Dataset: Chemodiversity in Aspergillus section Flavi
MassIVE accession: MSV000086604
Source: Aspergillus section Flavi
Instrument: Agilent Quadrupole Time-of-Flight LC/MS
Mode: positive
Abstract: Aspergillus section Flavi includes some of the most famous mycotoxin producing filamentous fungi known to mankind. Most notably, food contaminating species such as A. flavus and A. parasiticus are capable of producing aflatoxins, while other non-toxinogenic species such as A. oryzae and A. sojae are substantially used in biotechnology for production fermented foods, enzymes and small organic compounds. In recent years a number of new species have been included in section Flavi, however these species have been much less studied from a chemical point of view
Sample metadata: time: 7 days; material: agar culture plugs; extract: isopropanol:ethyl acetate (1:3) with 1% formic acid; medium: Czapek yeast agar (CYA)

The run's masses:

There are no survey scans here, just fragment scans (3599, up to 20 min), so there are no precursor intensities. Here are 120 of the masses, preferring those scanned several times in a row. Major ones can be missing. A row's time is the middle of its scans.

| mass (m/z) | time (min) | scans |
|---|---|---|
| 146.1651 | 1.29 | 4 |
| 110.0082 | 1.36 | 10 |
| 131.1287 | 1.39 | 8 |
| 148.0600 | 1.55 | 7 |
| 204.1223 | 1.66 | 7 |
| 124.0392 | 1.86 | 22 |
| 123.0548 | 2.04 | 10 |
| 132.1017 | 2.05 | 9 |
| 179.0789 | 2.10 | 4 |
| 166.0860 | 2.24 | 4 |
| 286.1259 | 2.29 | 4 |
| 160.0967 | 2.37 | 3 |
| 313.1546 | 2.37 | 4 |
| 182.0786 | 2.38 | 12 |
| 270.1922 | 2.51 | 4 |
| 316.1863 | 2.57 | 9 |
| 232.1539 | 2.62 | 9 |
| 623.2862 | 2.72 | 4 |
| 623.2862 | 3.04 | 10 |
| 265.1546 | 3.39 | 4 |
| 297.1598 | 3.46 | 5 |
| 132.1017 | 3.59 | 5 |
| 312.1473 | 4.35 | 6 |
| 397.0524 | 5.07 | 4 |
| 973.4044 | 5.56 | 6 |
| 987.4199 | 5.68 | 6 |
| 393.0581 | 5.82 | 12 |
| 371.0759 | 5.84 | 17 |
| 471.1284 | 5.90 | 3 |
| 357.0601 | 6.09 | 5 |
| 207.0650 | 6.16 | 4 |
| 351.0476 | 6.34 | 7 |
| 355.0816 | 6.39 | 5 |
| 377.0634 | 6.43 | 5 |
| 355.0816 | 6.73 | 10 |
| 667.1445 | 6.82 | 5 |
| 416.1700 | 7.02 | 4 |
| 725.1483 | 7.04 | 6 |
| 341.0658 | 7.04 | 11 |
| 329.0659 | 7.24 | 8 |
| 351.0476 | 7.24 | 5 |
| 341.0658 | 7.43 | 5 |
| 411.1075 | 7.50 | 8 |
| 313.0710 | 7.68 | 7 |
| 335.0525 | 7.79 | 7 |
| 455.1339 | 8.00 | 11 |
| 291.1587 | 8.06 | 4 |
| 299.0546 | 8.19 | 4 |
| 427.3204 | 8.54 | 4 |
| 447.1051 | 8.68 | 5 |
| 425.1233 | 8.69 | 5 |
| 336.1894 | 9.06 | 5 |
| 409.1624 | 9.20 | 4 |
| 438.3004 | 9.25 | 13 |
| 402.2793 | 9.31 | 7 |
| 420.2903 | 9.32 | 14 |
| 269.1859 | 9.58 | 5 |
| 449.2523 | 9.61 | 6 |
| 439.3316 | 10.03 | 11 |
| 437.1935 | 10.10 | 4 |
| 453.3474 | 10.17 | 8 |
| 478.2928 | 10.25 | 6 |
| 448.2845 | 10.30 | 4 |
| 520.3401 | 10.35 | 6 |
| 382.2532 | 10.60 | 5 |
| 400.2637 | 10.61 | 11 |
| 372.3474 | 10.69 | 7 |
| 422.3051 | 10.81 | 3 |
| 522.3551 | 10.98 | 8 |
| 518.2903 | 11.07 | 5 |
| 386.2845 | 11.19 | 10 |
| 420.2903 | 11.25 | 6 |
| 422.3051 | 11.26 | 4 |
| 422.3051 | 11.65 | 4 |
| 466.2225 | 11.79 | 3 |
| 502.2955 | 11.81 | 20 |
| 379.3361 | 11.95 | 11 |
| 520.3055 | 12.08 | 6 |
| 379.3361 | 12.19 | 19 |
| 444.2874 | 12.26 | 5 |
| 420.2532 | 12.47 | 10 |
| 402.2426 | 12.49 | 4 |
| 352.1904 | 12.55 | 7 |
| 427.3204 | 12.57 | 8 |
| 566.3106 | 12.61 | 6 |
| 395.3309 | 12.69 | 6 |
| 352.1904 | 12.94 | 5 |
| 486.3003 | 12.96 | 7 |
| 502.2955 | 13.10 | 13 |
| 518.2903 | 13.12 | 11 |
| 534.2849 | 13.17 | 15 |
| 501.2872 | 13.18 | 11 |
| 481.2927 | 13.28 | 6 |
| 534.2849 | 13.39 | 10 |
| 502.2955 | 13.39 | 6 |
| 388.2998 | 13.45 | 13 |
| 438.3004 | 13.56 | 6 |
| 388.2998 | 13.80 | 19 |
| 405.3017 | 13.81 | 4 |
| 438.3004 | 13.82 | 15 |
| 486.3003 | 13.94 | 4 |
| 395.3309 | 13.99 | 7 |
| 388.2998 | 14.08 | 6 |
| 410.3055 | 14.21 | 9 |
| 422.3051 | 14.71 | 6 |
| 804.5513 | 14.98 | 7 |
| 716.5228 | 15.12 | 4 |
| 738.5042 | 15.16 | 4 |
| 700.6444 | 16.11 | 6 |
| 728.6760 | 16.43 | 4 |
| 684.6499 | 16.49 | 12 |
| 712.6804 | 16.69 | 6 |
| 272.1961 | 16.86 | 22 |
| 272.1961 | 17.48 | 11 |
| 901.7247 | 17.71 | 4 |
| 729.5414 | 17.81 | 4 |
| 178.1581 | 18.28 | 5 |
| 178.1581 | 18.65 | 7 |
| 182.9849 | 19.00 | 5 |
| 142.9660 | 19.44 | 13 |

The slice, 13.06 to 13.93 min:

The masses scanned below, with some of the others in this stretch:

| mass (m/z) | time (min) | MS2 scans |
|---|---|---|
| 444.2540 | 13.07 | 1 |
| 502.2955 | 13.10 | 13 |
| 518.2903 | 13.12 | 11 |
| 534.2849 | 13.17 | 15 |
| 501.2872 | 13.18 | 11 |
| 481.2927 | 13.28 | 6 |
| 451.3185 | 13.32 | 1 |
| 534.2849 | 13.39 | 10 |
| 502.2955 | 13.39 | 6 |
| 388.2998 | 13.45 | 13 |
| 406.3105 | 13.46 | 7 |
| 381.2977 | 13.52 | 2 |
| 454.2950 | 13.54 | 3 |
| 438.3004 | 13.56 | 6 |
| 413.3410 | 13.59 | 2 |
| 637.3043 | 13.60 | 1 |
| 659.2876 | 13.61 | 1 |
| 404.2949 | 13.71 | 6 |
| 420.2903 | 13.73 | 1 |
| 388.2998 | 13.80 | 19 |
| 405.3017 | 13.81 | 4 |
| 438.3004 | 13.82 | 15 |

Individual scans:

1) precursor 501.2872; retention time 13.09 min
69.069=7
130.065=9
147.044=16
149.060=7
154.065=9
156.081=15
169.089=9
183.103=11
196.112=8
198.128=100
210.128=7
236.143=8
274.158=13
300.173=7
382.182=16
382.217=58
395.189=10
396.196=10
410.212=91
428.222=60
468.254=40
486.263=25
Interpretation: By mass alone: 154.065 C11H8N+, 130.065 C9H8N+, 69.069 C5H9+. Formula: undetermined. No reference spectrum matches.

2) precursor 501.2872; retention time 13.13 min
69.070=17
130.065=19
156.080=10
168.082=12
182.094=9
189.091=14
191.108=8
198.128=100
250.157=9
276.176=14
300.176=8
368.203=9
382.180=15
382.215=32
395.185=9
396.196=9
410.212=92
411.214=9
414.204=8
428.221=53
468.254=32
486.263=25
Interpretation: By mass alone: 156.080 C11H10N+, 130.065 C9H8N+, 69.070 C5H9+. Formula: undetermined. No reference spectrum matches.

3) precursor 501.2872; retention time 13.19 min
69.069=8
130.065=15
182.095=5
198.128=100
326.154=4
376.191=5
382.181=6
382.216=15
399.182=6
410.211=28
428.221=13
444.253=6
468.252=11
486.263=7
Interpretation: By mass alone: 130.065 C9H8N+, 69.069 C5H9+. Formula: undetermined. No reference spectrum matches.

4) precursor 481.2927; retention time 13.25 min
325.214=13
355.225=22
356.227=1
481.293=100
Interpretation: Best ion formula, uncertain: C28H42NaO5+. This scan alone may not settle the call. Estimated probability 0.71.
Annotated peaks: 325.214 C20H30NaO2+ | 481.293 C28H42NaO5+ precursor
Candidates for C28H42O5 [M+Na]+, with the chance of each: 26% Chaxine B, CC(C)C(C)C=CC(C)C1CCC2C(=CC(=O)OC3(C)CCC(O)CC3=O)C(=O)CCC21C | 74% something else

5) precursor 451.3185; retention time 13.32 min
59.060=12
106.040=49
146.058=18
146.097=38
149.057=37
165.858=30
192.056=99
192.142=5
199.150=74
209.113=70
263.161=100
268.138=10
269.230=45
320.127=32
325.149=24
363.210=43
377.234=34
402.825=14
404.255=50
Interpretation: Composition C28H44NaO3+; not identified further. Another ion of the same compound would help confirm this. Much of the strong signal is not assigned to this ion.

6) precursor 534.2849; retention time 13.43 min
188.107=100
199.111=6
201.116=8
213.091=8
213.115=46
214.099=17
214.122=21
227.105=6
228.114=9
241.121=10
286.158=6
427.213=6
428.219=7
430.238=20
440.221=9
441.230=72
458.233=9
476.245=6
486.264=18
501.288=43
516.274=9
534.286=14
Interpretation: Best ion formula, uncertain: C32H40NO6+. Estimated probability 0.51.
Annotated peaks: 188.107 C12H14NO+ | 199.111 C14H15O+ | 213.091 C14H13O2+ | 213.115 C14H15NO+• | 214.099 C14H14O2+• | 214.122 C14H16NO+ | 241.121 C16H17O2+ | 286.158 C21H20N+ | 430.238 C28H32NO3+ | 440.221 C29H30NO3+ | 441.230 C29H31NO3+• | 458.233 C29H32NO4+ loss of C3H8O2 | 486.264 C31H36NO4+ loss of CH4O2 | 516.274 C32H38NO5+ loss of H2O | 534.286 C32H40NO6+ precursor

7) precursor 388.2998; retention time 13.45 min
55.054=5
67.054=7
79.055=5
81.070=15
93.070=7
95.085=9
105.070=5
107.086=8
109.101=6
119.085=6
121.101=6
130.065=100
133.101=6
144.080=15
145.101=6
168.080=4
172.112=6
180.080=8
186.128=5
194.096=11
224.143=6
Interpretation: Best ion formula, uncertain: C28H38N+. Estimated probability 0.83.
Annotated peaks: 55.054 C4H7+ | 67.054 C5H7+ | 79.055 C6H7+ | 81.070 C6H9+ | 93.070 C7H9+ | 95.085 C7H11+ | 105.070 C8H9+ | 107.086 C8H11+ | 109.101 C8H13+ | 119.085 C9H11+ | 121.101 C9H13+ | 130.065 C9H8N+ | 133.101 C10H13+ | 144.080 C10H10N+ | 145.101 C11H13+ | 168.080 C12H10N+ | 172.112 C12H14N+ | 180.080 C13H10N+ | 186.128 C13H16N+ | 194.096 C14H12N+ | 224.143 C16H18N+

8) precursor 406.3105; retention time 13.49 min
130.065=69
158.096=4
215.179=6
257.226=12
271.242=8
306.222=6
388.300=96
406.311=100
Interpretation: C28H40NO+; most likely C28H39NO as [M+H]+. No structure assigned. Estimated probability 0.96.
Annotated peaks: 130.065 C9H8N+ | 158.096 C11H12N+ | 215.179 C16H23+ | 257.226 C19H29+ | 271.242 C20H31+ | 306.222 C22H28N+ | 388.300 C28H38N+ loss of H2O | 406.311 C28H40NO+ precursor
Candidates for C28H39NO [M+H]+, with the chance of each: 33% Nominine, C=C1CCC2(C)C(C)CCC(O)C2(CCC=C(C)C)C1Cc1c[nH]c2ccccc12 | 4% Thiersindole B, CC(C)=C1CCC2(C)C(O)CCC3C(C)(Cc4c[nH]c5ccccc45)C(C)CCC132 | 4% C=C1CCC2C(C)(CCC=C(C)C)C(O)CCC2(C)C1Cc1cc2ccccc2[nH]1 | 3% CC(C)=CC1CC23C(CCC(C)C2(C)CCC(C)C3Cc2c[nH]c3ccccc23)O1 (in silico) | 56% something else

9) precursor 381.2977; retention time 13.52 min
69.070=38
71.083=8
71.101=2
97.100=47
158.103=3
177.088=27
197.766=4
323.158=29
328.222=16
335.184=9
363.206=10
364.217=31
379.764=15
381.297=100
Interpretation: Composition C21H42NaO4+; not identified further. Another ion of the same compound would help confirm this.

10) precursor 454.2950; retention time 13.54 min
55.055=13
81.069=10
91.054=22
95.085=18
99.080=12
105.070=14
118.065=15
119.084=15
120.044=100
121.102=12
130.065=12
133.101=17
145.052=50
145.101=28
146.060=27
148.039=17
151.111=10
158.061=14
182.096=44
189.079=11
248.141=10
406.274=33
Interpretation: Composition C28H40NO4+; not identified further. Estimated probability 0.98.
Annotated peaks: 55.055 C4H7+ | 81.069 C6H9+ | 91.054 C7H7+ | 95.085 C7H11+ | 99.080 C6H11O+ | 105.070 C8H9+ | 118.065 C8H8N+ | 120.044 C7H6NO+ | 121.102 C9H13+ | 130.065 C9H8N+ | 133.101 C10H13+ | 145.052 C9H7NO+• | 145.101 C11H13+ | 146.060 C9H8NO+ | 148.039 C8H6NO2+ | 151.111 C10H15O+ | 182.096 C13H12N+ | 406.274 C27H36NO2+ loss of CH4O2
Candidates for C28H39NO4 [M+H]+, with the chance of each: 11% CC(C)(O)C1CC(O)C2(CO)C(CCC3(C)C2CCC2Cc4c([nH]c5ccccc45)C23C)O1 | 89% something else

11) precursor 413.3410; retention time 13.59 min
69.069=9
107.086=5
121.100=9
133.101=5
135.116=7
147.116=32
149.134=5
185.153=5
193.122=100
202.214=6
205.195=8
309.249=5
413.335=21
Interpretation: Best ion formula, uncertain: C28H45O2+. This scan alone may not settle the call. Estimated probability 0.80.
Annotated peaks: 107.086 C8H11+ | 133.101 C10H13+ | 135.116 C10H15+ | 147.116 C11H15+ | 185.153 C11H21O2+ | 193.122 C12H17O2+ | 205.195 C15H25+

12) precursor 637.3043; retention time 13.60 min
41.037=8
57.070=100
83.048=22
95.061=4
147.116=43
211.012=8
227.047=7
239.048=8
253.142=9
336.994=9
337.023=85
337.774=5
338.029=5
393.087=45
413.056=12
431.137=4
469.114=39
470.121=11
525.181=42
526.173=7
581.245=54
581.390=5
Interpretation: Tentatively CC(C)(C)c1ccc(OP2(=O)OCC3(CO2)COP(=O)(Oc2ccc(C(C)(C)C)cc2C(C)(C)C)OC3)c(C(C)(C)C)c1 (C33H50O8P2, [M+H]+). Estimated probability 0.62.
Annotated peaks: 57.070 C4H9+ | 83.048 C5H7O+ | 147.116 C11H15+ | 211.012 C2H13O7P2+ | 227.047 C10H12O4P+ | 337.023 C11H15O8P2+ | 393.087 C15H23O8P2+ | 431.137 C19H29O7P2+ | 525.181 C25H35O8P2+
Candidates for C33H50O8P2 [M+H]+, with the chance of each: 62% CC(C)(C)c1ccc(OP2(=O)OCC3(CO2)COP(=O)(Oc2ccc(C(C)(C)C)cc2C(C)(C)C)OC3)c(C(C)(C)C)c1 | 38% something else

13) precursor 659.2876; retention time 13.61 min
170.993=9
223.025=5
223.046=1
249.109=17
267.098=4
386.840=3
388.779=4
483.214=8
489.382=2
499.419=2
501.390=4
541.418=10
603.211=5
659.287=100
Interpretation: Elutes with scan 12, and the two masses fit one molecule, C33H50O8P2, as [M+H]+ there and [M+Na]+ here. The ion is then C33H50NaO8P2+.

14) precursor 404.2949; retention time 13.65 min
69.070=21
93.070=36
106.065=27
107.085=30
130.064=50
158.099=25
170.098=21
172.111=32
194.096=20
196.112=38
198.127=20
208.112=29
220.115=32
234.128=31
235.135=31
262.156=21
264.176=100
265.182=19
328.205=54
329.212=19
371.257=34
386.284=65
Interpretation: C28H38NO+; most likely C28H37NO as [M+H]+. No structure assigned. This scan alone may not settle the call. Estimated probability 0.86.
Annotated peaks: 69.070 C5H9+ | 93.070 C7H9+ | 106.065 C7H8N+ | 107.085 C8H11+ | 130.064 C9H8N+ | 172.111 C12H14N+ | 194.096 C14H12N+ | 196.112 C14H14N+ | 198.127 C14H16N+ | 208.112 C15H14N+ | 234.128 C17H16N+ | 235.135 C17H17N+• | 265.182 C19H23N+• | 386.284 C28H36N+ loss of H2O
Candidates for C28H37NO [M+H]+, with the chance of each: 8% CC(C)(O)C1CC=C2C(CCC3(C)C2CCC2Cc4c([nH]c5ccccc45)C23C)C1 | 3% CC(C)=CC1CC2(C)C(CCC3(C)C2CCC2Cc4c([nH]c5ccccc45)C23C)O1 | 89% something else

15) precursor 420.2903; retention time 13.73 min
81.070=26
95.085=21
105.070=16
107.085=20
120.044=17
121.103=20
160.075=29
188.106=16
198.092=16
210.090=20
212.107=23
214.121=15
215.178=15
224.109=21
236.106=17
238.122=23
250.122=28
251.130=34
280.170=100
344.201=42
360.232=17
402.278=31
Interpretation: Best ion formula, uncertain: C28H38NO2+. This scan alone may not settle the call. Estimated probability 0.76.
Annotated peaks: 81.070 C6H9+ | 95.085 C7H11+ | 105.070 C8H9+ | 107.085 C8H11+ | 120.044 C7H6NO+ | 160.075 C10H10NO+ | 188.106 C12H14NO+ | 198.092 C13H12NO+ | 210.090 C14H12NO+ | 212.107 C14H14NO+ | 215.178 C16H23+ | 236.106 C16H14NO+ | 238.122 C16H16NO+ | 250.122 C17H16NO+ | 251.130 C17H17NO+• | 280.170 C19H22NO+ | 360.232 C25H30NO+ loss of C3H8O | 402.278 C28H36NO+ loss of H2O

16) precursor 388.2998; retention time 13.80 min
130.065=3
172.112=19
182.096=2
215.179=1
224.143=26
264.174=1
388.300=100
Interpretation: Composition C28H38N+; not identified further. Estimated probability 0.98.
Annotated peaks: 130.065 C9H8N+ | 172.112 C12H14N+ | 182.096 C13H12N+ | 215.179 C16H23+ | 224.143 C16H18N+ | 264.174 C19H22N+ | 388.300 C28H38N+ precursor

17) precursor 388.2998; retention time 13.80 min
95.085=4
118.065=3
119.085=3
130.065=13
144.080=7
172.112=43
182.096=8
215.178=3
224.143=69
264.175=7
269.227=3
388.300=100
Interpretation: Composition C28H38N+; not identified further. Estimated probability 0.93.
Annotated peaks: 95.085 C7H11+ | 118.065 C8H8N+ | 119.085 C9H11+ | 130.065 C9H8N+ | 144.080 C10H10N+ | 172.112 C12H14N+ | 182.096 C13H12N+ | 215.178 C16H23+ | 224.143 C16H18N+ | 264.175 C19H22N+ | 269.227 C20H29+ | 388.300 C28H38N+ precursor

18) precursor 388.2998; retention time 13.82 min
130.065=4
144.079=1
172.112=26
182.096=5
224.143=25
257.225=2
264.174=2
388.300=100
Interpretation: Composition C28H38N+; not identified further. Estimated probability 0.98.
Annotated peaks: 130.065 C9H8N+ | 172.112 C12H14N+ | 182.096 C13H12N+ | 224.143 C16H18N+ | 257.225 C19H29+ | 264.174 C19H22N+ | 388.300 C28H38N+ precursor

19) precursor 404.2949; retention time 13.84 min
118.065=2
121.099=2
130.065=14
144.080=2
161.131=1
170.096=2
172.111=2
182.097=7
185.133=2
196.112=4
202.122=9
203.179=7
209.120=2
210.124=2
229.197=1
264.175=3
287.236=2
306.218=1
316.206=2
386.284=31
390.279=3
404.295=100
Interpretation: Best ion formula, uncertain: C28H38NO+. Estimated probability 0.82.
Annotated peaks: 118.065 C8H8N+ | 130.065 C9H8N+ | 144.080 C10H10N+ | 170.096 C12H12N+ | 172.111 C12H14N+ | 182.097 C13H12N+ | 185.133 C14H17+ | 196.112 C14H14N+ | 202.122 C13H16NO+ | 203.179 C15H23+ | 264.175 C19H22N+ | 287.236 C20H31O+ | 316.206 C23H26N+ loss of C5H12O | 386.284 C28H36N+ loss of H2O | 390.279 C27H36NO+ loss of CH2 | 404.295 C28H38NO+ precursor

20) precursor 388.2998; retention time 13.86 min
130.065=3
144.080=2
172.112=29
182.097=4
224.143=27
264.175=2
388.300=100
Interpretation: Composition C28H38N+; not identified further. Estimated probability 0.98.
Annotated peaks: 130.065 C9H8N+ | 144.080 C10H10N+ | 172.112 C12H14N+ | 224.143 C16H18N+ | 388.300 C28H38N+ precursor

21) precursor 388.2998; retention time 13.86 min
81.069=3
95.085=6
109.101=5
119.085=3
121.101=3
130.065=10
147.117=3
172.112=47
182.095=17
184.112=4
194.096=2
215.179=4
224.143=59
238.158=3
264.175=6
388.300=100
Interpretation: Composition C28H38N+; not identified further. Estimated probability 0.93.
Annotated peaks: 81.069 C6H9+ | 95.085 C7H11+ | 109.101 C8H13+ | 119.085 C9H11+ | 121.101 C9H13+ | 130.065 C9H8N+ | 147.117 C11H15+ | 172.112 C12H14N+ | 182.095 C13H12N+ | 184.112 C13H14N+ | 194.096 C14H12N+ | 215.179 C16H23+ | 224.143 C16H18N+ | 238.158 C17H20N+ | 264.175 C19H22N+ | 388.300 C28H38N+ precursor

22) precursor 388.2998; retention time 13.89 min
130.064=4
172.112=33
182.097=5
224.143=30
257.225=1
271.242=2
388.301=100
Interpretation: Composition C28H38N+; not identified further. Estimated probability 0.98.
Annotated peaks: 130.064 C9H8N+ | 172.112 C12H14N+ | 182.097 C13H12N+ | 224.143 C16H18N+ | 271.242 C20H31+ | 388.301 C28H38N+ precursor

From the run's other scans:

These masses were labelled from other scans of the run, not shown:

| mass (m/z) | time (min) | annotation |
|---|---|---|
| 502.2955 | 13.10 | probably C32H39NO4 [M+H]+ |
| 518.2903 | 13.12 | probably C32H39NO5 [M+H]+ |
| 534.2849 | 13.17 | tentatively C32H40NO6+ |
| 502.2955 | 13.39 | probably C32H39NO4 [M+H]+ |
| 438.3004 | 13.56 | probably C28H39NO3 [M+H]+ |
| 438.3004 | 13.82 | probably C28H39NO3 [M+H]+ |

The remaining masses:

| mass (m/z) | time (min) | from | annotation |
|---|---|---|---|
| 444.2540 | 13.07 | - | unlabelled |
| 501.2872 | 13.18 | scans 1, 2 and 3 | unlabelled |
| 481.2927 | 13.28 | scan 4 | tentatively C28H42NaO5+ |
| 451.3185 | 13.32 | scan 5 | probably C28H44NaO3+ (the spectrum may be mixed) |
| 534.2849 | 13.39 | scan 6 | tentatively C32H40NO6+ |
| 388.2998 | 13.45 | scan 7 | tentatively C28H38N+ |
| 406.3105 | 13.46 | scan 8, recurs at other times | probably C28H39NO [M+H]+ (perhaps background, or a peak's tail) |
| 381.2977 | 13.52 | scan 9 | probably C21H42NaO4+ |
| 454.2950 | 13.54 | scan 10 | C28H40NO4+ |
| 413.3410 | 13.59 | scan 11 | tentatively C28H45O2+ |
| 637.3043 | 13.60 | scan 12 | tentatively CC(C)(C)c1ccc(OP2(=O)OCC3(CO2)COP(=O)(Oc2ccc(C(C)(C)C)cc2C(C)(C)C)OC3)c(C(C)(C)C)c1, C33H50O8P2 [M+H]+, usually a lab contaminant |
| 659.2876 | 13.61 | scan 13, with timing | probably [M+Na]+ of the molecule that gives 637.3043 (C33H50O8P2), usually a lab contaminant |
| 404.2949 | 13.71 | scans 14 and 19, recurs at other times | probably C28H37NO [M+H]+ (perhaps background, or a peak's tail) |
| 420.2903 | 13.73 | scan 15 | tentatively C28H38NO2+ |
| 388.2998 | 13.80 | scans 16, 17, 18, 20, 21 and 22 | C28H38N+ |
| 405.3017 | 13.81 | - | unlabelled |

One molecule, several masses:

- At 13.60 min, 2 masses probably come from one molecule, tentatively CC(C)(C)c1ccc(OP2(=O)OCC3(CO2)COP(=O)(Oc2ccc(C(C)(C)C)cc2C(C)(C)C)OC3)c(C(C)(C)C)c1 (C33H50O8P2), usually a lab contaminant: 637.3043 [M+H]+ and 659.2876 [M+Na]+.